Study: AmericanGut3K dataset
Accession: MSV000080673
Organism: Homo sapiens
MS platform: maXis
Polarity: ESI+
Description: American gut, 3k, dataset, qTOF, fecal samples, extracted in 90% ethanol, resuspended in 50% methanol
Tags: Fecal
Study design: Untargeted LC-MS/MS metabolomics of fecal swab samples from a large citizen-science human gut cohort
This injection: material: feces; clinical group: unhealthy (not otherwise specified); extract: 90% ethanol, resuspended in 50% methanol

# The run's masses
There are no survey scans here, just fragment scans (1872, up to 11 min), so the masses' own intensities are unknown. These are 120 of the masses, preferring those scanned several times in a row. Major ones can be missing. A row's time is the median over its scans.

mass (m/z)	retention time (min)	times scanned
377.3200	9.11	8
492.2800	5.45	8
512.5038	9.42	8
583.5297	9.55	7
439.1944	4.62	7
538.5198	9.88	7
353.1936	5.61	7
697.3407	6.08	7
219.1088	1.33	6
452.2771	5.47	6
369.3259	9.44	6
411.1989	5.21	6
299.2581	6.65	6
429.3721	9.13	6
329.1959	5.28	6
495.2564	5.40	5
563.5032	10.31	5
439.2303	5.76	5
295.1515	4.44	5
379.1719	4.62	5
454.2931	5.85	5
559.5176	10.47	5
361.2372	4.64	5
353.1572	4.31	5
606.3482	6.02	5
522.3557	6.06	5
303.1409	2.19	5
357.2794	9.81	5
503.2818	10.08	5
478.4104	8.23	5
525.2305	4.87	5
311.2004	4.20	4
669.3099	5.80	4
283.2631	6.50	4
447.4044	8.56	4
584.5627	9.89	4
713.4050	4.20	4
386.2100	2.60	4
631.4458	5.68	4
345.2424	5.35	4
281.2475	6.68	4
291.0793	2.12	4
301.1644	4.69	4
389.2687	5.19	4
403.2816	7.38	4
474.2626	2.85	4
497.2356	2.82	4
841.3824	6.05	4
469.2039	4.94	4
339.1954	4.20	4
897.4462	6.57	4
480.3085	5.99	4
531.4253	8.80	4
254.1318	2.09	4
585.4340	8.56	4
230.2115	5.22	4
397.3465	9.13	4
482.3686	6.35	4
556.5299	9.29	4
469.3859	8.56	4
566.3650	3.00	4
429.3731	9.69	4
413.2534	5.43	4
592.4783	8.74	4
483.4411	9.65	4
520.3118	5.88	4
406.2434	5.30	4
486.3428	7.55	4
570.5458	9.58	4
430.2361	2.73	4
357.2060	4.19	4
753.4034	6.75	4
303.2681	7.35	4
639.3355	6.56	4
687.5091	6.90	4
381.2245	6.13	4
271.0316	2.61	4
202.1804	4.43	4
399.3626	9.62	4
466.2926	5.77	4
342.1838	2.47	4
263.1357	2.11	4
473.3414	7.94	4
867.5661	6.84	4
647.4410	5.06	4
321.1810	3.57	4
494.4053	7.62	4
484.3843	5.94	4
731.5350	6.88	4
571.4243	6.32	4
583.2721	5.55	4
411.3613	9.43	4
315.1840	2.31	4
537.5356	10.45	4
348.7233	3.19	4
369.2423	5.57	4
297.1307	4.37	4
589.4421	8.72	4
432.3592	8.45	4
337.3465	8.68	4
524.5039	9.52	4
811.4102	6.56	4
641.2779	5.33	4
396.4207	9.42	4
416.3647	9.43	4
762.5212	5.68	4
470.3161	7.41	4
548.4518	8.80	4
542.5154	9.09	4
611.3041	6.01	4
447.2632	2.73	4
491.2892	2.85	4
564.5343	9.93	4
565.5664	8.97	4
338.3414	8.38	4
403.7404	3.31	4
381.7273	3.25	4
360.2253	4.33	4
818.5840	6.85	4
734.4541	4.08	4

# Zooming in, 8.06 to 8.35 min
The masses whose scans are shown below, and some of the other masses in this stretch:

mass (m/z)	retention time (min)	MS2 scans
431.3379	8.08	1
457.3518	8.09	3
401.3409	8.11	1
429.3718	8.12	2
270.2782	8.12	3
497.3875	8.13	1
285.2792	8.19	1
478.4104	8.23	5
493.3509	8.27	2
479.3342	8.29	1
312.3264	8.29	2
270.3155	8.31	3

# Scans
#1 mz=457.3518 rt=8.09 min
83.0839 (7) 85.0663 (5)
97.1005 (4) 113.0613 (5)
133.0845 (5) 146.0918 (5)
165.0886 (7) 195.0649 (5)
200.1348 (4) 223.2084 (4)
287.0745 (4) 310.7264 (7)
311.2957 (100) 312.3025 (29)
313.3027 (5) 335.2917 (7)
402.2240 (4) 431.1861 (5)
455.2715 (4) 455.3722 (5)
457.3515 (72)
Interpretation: Ion formula probably C26H49O6+.
Peak assignments: 97.1005: C7H13+ | 195.0649: C10H11O4+ | 311.2957: C20H39O2+ loss of C6H10O4 | 335.2917: C22H39O2+ loss of C4H10O4 | 457.3515: C26H49O6+ (precursor)

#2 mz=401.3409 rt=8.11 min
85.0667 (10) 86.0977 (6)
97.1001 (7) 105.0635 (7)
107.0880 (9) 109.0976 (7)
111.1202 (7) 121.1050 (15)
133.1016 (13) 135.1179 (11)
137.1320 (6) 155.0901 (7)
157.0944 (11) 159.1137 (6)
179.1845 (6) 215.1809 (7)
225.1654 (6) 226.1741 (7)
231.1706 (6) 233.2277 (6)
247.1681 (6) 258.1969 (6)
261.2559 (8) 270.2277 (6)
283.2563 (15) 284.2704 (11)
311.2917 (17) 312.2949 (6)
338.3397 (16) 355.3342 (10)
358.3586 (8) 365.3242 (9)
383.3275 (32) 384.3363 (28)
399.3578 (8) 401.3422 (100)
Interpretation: Losses from the precursor: CH2O2 to 355.3342. By mass alone: 137.1320 C10H17+, 133.1016 C10H13+, 97.1001 C7H13+.

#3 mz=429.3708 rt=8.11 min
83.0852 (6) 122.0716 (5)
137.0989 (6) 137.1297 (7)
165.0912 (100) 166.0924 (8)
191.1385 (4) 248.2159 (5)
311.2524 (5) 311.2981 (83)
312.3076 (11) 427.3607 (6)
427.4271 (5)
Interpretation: Ion formula probably C29H49O2+. This scan alone may not settle the call.
Peak assignments: 83.0852: C6H11+ | 165.0912: C10H13O2+

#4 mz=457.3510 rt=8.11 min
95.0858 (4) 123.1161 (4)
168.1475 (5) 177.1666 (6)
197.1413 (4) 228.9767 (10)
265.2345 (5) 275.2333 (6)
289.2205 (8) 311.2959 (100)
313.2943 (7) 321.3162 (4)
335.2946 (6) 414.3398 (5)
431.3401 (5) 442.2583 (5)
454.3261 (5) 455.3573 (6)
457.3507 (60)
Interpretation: Ion formula probably C26H49O6+. This scan alone may not settle the call.

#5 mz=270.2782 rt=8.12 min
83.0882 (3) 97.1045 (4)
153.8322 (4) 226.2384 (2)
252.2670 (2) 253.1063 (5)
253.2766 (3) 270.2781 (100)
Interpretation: Composition C17H36NO+; not identified further.

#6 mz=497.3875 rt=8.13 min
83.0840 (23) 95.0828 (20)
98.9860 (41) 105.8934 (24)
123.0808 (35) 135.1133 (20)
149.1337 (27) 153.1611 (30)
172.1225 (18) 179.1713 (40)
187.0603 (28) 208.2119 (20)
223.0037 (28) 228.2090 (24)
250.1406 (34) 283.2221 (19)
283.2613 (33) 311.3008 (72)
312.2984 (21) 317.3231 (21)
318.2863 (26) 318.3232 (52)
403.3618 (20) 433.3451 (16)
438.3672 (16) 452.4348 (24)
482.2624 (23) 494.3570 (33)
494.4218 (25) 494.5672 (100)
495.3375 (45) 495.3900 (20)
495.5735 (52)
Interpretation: Losses from the precursor: C6H12O6 to 317.3231. By mass alone: 123.0808 C8H11O+.

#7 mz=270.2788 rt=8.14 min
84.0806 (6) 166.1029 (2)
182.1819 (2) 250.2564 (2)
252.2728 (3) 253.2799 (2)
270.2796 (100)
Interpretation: Composition C17H36NO+; not identified further.

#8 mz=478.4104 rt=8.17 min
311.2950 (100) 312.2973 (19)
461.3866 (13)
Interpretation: Composition C26H56NO6+; not identified further. Much of the strong signal is not assigned to this ion.

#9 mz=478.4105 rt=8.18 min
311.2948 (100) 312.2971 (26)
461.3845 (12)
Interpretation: Composition C26H56NO6+; not identified further. Much of the strong signal is not assigned to this ion.

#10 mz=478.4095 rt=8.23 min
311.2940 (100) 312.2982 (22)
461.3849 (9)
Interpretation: Composition C26H56NO6+; not identified further. Much of the strong signal is not assigned to this ion.

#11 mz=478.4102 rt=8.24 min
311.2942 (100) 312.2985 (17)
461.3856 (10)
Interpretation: Composition C26H56NO6+; not identified further. Much of the strong signal is not assigned to this ion.

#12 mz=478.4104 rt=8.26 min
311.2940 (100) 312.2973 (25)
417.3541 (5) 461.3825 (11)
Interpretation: Composition C26H56NO6+; not identified further. Much of the strong signal is not assigned to this ion.

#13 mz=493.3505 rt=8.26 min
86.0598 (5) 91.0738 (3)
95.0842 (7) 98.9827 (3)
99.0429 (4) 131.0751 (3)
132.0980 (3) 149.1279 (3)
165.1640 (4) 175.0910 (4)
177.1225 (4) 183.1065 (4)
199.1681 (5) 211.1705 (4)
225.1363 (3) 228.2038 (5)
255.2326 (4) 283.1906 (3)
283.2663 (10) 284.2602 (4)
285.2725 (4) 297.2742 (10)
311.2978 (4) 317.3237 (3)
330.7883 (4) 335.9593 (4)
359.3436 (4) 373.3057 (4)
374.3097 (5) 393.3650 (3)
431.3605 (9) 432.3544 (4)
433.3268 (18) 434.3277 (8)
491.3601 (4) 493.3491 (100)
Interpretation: Ion formula probably C27H50NaO6+. This scan alone may not settle the call.

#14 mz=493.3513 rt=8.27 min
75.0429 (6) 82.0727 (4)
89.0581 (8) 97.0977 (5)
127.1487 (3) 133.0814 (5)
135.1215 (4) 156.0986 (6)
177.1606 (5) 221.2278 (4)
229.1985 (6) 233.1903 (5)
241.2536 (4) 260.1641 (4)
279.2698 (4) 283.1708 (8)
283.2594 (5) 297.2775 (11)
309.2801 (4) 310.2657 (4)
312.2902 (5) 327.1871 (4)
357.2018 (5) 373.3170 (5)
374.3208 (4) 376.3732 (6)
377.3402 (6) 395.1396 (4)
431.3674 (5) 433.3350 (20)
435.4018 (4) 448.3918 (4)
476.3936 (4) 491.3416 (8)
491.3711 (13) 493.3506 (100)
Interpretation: Ion formula probably C27H50NaO6+. This scan alone may not settle the call.

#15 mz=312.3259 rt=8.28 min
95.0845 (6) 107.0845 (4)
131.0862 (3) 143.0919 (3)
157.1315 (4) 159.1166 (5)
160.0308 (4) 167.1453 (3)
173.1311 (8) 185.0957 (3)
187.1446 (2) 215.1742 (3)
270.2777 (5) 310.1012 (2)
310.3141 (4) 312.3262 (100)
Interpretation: Ion formula probably C20H42NO+. This scan alone may not settle the call.

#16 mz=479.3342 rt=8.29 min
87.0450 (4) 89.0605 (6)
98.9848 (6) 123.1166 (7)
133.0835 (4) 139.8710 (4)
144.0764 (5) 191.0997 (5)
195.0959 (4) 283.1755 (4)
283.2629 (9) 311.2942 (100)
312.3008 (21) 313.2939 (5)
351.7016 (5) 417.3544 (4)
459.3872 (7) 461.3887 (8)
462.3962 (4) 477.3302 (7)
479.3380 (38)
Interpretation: By mass alone: 123.1166 C9H15+, 89.0605 C4H9O2+.

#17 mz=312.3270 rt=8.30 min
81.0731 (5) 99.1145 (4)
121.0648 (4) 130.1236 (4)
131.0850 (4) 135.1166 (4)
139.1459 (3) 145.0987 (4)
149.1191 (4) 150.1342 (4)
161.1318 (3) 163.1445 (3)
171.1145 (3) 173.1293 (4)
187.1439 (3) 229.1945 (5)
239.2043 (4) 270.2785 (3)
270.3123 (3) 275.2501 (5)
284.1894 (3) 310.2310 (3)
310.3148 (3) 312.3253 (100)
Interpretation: Ion formula probably C20H42NO+. This scan alone may not settle the call.

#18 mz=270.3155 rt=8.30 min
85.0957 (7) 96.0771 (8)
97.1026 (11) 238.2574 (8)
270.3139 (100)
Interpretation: Composition C18H40N+; not identified further. This scan alone may not settle the call.

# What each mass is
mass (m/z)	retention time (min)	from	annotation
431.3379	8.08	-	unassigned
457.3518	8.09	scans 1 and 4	tentatively C26H49O6+
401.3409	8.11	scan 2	unassigned
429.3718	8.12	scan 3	tentatively C29H49O2+
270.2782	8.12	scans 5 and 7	probably C17H36NO+
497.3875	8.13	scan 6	unassigned
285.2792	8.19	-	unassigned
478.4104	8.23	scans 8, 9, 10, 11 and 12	probably C26H56NO6+ (the spectrum may be mixed)
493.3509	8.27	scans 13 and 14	tentatively C27H50NaO6+
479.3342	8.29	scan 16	unassigned
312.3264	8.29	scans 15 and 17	tentatively C20H42NO+
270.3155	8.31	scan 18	probably C18H40N+